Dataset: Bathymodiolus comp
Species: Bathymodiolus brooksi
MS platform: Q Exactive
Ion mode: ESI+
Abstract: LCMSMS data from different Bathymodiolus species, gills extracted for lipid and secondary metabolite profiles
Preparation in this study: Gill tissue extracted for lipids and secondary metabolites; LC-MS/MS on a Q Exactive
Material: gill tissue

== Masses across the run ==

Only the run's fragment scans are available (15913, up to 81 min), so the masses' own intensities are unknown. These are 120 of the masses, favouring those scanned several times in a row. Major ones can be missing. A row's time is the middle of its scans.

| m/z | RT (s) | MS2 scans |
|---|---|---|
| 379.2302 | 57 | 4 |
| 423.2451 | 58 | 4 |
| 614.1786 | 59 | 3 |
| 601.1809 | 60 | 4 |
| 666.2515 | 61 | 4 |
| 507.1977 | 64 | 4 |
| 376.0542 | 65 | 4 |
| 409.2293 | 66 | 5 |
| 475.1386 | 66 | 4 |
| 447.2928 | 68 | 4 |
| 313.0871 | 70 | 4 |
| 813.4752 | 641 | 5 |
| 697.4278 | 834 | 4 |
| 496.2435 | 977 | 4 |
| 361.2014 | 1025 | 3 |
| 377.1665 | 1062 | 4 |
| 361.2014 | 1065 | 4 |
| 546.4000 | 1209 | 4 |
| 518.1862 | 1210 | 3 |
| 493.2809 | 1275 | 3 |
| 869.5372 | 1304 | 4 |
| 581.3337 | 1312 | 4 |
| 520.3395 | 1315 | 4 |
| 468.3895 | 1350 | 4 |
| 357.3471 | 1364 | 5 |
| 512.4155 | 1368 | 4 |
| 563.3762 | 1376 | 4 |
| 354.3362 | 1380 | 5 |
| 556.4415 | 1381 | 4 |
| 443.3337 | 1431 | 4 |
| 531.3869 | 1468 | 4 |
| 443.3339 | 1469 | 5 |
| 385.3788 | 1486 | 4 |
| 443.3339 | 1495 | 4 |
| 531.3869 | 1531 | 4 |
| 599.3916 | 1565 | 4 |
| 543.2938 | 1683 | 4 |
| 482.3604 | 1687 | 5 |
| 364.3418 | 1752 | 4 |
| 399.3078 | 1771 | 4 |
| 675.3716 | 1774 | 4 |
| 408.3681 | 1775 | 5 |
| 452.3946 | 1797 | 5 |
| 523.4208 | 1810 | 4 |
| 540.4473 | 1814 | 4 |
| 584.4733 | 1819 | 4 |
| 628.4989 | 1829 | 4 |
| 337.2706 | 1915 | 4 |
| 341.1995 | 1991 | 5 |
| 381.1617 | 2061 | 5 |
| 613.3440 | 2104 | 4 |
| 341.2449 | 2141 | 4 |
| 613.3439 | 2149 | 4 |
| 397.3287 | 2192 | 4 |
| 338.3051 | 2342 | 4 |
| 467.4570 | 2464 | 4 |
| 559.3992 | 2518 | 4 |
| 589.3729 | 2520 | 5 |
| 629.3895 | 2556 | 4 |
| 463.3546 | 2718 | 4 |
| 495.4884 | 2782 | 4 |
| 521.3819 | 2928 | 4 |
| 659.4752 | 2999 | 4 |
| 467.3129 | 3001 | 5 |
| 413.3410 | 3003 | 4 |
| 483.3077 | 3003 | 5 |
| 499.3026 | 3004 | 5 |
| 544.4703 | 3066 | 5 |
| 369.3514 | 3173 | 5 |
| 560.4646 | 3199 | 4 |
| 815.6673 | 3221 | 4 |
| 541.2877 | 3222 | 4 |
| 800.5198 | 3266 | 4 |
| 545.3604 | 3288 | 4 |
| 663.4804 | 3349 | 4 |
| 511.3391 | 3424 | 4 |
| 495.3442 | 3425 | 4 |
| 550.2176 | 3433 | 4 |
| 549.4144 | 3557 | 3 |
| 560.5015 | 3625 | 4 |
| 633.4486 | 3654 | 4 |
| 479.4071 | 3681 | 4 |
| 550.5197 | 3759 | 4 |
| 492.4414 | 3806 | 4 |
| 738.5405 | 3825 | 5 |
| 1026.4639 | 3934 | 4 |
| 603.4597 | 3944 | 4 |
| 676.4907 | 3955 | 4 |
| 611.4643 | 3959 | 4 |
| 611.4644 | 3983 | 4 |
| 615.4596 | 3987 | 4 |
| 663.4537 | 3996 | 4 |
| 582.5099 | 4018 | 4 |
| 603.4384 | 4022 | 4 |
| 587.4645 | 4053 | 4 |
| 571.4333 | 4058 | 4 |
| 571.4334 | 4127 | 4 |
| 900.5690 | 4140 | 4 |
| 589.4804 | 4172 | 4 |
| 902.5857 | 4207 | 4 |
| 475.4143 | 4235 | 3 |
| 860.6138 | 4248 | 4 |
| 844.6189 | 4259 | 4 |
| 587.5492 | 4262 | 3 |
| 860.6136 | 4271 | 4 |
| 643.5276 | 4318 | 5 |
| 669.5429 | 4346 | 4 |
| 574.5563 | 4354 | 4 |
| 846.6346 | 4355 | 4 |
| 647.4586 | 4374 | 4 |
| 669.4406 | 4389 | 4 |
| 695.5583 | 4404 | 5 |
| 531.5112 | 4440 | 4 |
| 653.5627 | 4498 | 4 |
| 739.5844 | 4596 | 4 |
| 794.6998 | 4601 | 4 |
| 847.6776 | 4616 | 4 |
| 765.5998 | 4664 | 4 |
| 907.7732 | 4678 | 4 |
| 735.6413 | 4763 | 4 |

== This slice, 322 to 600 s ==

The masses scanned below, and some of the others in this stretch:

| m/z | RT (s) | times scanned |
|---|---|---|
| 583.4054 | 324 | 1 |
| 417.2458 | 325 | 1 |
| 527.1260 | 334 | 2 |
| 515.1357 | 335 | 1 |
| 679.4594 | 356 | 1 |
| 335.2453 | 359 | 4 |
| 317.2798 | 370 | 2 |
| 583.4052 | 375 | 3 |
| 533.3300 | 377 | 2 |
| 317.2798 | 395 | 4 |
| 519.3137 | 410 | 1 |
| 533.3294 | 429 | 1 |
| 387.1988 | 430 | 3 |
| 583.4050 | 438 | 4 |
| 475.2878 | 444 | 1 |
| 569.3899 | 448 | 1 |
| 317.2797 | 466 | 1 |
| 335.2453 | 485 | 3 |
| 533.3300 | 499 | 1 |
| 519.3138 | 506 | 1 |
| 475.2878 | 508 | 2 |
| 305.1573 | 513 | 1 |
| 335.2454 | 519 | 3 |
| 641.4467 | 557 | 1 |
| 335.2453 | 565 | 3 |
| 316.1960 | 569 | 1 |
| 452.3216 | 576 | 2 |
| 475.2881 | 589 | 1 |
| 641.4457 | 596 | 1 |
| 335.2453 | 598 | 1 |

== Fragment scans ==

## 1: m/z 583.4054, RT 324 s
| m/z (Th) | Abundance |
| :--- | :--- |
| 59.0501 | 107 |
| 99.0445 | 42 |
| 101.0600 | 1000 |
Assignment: Formula candidates: C29H59O11+, score 0.51. If right, neutral C29H58O11, [M+H]+. Assuming C29H59O11+: peaks explained: 101.0600 C5H9O2+, 99.0445 C5H7O2+, 59.0501 C3H7O+. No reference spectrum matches.

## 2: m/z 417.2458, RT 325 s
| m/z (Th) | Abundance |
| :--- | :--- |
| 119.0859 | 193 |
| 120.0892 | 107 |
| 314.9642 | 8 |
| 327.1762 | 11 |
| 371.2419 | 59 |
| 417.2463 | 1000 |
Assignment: Losses from the precursor: CH2O2 to 371.2419. By mass alone: 119.0859 C9H11+. No formula scored well. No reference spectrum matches.

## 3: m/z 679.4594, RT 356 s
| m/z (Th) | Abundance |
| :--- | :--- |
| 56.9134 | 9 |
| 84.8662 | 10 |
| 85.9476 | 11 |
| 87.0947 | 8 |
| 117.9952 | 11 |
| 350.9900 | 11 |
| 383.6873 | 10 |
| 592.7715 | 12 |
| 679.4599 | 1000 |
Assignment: Ion formula C33H68NaO12+; adduct and structure open. This ion alone may not settle the call.

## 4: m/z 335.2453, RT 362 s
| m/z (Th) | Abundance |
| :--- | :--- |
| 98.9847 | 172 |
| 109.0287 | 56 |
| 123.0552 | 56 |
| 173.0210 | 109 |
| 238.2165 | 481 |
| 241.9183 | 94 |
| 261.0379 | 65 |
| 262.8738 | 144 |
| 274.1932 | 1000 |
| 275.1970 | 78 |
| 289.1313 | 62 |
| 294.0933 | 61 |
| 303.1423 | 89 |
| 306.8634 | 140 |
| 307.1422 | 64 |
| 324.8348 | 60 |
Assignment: By mass alone: 123.0552 C6H7N2O+, 109.0287 C6H5O2+. No formula scored well. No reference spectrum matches.

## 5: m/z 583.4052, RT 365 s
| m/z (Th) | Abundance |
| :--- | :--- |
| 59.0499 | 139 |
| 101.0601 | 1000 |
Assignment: By mass alone: 101.0601 C5H9O2+. Formula candidates: C29H59O11+, score 0.23. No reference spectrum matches.

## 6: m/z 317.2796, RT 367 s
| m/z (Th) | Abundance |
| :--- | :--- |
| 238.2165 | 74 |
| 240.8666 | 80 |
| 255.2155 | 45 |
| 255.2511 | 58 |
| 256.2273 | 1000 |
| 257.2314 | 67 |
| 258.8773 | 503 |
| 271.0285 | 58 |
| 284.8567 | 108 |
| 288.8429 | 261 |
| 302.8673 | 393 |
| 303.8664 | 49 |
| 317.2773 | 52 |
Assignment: Ion formula probably C17H37N2O3+. Much of the strong signal is not assigned to this ion.

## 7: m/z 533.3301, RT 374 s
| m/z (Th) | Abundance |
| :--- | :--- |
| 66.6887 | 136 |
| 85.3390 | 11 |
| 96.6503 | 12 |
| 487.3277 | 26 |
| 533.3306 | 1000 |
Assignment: Ion formula probably C25H50NaO10+. This ion alone may not settle the call.

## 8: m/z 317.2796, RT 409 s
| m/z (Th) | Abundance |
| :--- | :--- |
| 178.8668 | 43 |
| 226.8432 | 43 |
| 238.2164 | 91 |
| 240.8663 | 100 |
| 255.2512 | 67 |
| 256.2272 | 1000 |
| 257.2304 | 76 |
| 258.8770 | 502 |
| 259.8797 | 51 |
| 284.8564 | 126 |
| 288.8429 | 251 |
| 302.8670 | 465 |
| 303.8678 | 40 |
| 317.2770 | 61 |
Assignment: Ion formula probably C17H37N2O3+. Much of the strong signal is not assigned to this ion.

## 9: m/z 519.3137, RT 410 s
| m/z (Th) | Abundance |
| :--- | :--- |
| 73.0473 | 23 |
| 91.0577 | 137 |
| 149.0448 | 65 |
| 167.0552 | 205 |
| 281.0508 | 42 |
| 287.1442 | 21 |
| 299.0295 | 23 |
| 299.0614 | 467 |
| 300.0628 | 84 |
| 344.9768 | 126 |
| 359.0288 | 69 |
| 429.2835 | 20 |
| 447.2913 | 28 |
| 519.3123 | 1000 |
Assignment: Likely siloxane background ion.

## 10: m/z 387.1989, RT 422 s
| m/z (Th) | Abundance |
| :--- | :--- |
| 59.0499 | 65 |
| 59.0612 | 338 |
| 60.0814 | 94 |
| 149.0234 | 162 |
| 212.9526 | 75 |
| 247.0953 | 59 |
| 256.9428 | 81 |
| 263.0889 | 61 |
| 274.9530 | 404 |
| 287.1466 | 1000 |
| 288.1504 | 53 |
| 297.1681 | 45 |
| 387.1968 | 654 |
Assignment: By mass alone: 149.0234 C8H5O3+, 60.0814 C3H10N+. Possible markers: 149.0234 (phthalate). No formula scored well. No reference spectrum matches.

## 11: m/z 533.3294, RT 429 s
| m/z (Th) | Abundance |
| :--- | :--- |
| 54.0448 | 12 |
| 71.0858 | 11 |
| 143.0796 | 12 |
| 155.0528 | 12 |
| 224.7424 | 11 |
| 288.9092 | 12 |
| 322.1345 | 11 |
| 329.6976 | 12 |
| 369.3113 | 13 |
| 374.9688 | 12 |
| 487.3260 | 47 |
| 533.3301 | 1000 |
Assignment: Ion formula probably C25H50NaO10+. This ion alone may not settle the call.

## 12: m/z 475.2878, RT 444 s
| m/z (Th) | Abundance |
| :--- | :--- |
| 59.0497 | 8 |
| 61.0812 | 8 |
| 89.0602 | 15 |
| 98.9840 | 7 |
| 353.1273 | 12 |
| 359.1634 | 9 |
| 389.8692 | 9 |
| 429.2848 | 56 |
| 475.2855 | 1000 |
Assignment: Losses from the precursor: CH2O2 to 429.2848. By mass alone: 89.0602 C4H9O2+, 59.0497 C3H7O+. Possible markers: 89.0602 (polyethylene glycol unit). Formula candidates: C22H44NaO9+, score 0.38; C28H43O4S+, score 0.29. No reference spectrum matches.

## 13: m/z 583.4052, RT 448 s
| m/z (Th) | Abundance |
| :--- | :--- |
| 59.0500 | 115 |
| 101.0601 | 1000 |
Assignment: Formula candidates: C29H59O11+, score 0.56. If right, neutral C29H58O11, [M+H]+. Assuming C29H59O11+: assigned ions: 101.0601 C5H9O2+, 59.0500 C3H7O+. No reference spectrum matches.

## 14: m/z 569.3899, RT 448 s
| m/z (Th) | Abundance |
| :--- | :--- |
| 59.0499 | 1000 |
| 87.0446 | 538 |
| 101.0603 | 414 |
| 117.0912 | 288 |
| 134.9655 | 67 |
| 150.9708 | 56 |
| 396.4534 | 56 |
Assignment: Ion formula probably C28H57O11+.
Peak assignments:
  59.0499 C3H7O+
  87.0446 C4H7O2+
  101.0603 C5H9O2+
  117.0912 C6H13O2+

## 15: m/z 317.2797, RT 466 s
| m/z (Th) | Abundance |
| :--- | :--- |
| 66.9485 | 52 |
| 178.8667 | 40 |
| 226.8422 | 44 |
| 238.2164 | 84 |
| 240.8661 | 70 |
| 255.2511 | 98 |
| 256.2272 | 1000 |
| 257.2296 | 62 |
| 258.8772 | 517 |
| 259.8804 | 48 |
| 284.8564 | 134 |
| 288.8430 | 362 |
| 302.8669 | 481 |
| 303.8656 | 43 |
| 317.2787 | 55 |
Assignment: Ion formula probably C17H37N2O3+. Much of the strong signal is not assigned to this ion.

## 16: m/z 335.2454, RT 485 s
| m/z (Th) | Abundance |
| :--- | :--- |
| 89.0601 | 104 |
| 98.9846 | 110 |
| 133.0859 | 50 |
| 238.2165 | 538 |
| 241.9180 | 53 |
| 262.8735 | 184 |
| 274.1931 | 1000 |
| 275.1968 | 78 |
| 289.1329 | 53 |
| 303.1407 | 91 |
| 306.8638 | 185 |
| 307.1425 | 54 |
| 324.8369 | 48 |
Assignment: By mass alone: 133.0859 C6H13O3+, 89.0601 C4H9O2+. No formula scored well. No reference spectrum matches.

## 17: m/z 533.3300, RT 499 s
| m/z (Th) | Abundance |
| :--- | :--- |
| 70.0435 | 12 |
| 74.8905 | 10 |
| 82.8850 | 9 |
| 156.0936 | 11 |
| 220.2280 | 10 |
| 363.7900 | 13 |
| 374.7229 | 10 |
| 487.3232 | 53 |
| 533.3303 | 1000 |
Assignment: Ion formula probably C25H50NaO10+. This ion alone may not settle the call.

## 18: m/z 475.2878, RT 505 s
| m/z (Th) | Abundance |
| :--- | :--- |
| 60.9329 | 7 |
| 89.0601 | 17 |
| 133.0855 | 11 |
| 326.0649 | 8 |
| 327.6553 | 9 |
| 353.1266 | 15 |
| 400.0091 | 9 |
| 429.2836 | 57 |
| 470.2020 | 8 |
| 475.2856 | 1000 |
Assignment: Losses from the precursor: CH2O2 to 429.2836. By mass alone: 89.0601 C4H9O2+. Possible markers: 89.0601 (polyethylene glycol unit). No formula scored well. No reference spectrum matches.

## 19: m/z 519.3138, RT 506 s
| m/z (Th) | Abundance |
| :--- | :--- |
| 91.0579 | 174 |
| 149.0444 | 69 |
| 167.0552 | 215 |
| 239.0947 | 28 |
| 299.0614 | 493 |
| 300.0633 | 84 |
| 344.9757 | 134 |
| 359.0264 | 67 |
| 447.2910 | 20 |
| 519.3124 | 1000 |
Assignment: Likely siloxane background ion.

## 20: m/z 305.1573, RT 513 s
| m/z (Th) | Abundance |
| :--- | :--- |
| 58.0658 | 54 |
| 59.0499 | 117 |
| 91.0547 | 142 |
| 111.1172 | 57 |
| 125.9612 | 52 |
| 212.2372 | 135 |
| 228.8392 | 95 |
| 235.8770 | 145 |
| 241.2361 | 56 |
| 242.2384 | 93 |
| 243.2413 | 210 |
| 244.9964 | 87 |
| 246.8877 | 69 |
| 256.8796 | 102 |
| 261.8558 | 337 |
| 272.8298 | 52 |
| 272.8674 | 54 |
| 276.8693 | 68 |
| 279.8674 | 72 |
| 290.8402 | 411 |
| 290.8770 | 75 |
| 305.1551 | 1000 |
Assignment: By mass alone: 111.1172 C8H15+, 91.0547 C7H7+. Possible markers: 91.0547 (benzyl or tropylium). No formula scored well. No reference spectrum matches.

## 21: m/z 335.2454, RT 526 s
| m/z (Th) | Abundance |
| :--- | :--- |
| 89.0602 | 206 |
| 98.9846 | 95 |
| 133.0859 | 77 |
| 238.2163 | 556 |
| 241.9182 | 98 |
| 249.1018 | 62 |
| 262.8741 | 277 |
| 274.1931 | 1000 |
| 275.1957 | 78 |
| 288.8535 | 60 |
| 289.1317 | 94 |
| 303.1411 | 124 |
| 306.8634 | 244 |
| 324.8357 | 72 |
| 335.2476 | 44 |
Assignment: By mass alone: 133.0859 C6H13O3+, 89.0602 C4H9O2+. Possible markers: 89.0602 (polyethylene glycol unit). No formula scored well. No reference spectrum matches.

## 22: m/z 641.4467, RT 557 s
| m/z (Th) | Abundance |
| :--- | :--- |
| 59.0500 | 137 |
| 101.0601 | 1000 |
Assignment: Ion formula probably C32H65O12+.
Peak assignments:
  59.0500 C3H7O+
  101.0601 C5H9O2+
Structure candidates, most likely first:
  2-[2-[2-(2-ethoxypropoxy)propoxy]propoxy]propyl acetate, CCOC(C)COC(C)COC(C)COC(C)COC(C)=O as [2M+H]+ (11%)
  CC(=O)OC(C)COC(C)COC(C)COC(C)COC(C)COC(C)COC(C)COC(C)COC(C)COC(C)CO as [M+H]+ (in silico) (8%)
  something else (81%)

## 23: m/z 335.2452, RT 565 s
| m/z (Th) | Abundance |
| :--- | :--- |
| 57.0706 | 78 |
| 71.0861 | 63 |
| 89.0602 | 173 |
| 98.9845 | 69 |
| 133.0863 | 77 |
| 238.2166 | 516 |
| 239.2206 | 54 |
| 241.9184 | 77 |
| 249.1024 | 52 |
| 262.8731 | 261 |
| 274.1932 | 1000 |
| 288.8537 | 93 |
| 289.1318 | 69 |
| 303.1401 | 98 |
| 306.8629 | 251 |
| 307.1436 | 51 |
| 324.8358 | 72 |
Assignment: By mass alone: 133.0863 C6H13O3+, 89.0602 C4H9O2+, 71.0861 C5H11+. Possible markers: 89.0602 (polyethylene glycol unit). Formula candidates: C16H36N2O3P+, score 0.20. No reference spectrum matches.

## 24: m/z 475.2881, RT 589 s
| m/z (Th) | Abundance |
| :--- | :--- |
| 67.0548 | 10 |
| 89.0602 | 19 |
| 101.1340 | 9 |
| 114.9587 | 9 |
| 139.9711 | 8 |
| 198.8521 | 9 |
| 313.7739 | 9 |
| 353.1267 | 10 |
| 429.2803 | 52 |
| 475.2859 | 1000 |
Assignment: By mass alone: 89.0602 C4H9O2+, 67.0548 C5H7+. Possible markers: 89.0602 (polyethylene glycol unit). No formula scored well. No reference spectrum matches.

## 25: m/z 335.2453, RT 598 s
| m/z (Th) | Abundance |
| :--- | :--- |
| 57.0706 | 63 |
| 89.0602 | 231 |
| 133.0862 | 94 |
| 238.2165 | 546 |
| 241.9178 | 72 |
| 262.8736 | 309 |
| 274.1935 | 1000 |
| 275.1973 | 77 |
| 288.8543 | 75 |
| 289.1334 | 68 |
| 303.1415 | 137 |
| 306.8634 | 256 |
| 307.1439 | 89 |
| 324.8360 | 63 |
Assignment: By mass alone: 133.0862 C6H13O3+, 89.0602 C4H9O2+. Possible markers: 89.0602 (polyethylene glycol unit). No formula scored well. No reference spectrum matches.

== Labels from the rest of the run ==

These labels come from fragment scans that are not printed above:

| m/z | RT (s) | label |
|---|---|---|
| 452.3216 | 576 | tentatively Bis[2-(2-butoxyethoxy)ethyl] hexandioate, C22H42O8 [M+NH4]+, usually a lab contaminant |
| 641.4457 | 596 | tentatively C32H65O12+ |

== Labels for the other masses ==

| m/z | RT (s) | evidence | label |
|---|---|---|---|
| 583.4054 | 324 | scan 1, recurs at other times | unknown (perhaps background, or a peak's tail) |
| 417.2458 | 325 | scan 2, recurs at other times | unknown (perhaps background, or a peak's tail) |
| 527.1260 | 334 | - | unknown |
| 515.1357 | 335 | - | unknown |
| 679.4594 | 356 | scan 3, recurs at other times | probably C33H68NaO12+ (perhaps background, or a peak's tail) |
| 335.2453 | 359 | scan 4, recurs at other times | unknown (perhaps background, or a peak's tail) |
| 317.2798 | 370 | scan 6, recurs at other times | tentatively C17H37N2O3+ (the spectrum may be mixed) (perhaps background, or a peak's tail) |
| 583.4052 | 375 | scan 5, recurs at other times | unknown (perhaps background, or a peak's tail) |
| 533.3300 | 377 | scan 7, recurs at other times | tentatively C25H50NaO10+ (perhaps background, or a peak's tail) |
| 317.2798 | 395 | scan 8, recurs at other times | tentatively C17H37N2O3+ (the spectrum may be mixed) (perhaps background, or a peak's tail) |
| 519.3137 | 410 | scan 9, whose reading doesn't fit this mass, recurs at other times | unknown (perhaps background, or a peak's tail) |
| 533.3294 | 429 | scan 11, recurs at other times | tentatively C25H50NaO10+ (perhaps background, or a peak's tail) |
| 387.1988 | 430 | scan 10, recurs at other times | unknown (perhaps background, or a peak's tail) |
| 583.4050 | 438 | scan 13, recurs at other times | unknown (perhaps background, or a peak's tail) |
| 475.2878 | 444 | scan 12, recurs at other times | unknown (perhaps background, or a peak's tail) |
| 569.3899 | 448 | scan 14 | tentatively C28H57O11+ |
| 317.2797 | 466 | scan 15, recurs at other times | tentatively C17H37N2O3+ (the spectrum may be mixed) (perhaps background, or a peak's tail) |
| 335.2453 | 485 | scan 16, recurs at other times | unknown (perhaps background, or a peak's tail) |
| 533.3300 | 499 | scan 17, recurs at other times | tentatively C25H50NaO10+ (perhaps background, or a peak's tail) |
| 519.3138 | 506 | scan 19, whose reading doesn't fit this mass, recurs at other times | unknown (perhaps background, or a peak's tail) |
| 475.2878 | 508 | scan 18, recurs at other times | unknown (perhaps background, or a peak's tail) |
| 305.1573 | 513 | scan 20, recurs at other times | unknown (perhaps background, or a peak's tail) |
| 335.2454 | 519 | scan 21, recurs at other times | unknown (perhaps background, or a peak's tail) |
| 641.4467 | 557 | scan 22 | tentatively C32H65O12+ |
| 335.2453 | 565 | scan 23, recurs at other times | unknown (perhaps background, or a peak's tail) |
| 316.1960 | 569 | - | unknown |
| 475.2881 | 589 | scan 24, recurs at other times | unknown (perhaps background, or a peak's tail) |
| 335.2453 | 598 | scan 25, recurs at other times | unknown (perhaps background, or a peak's tail) |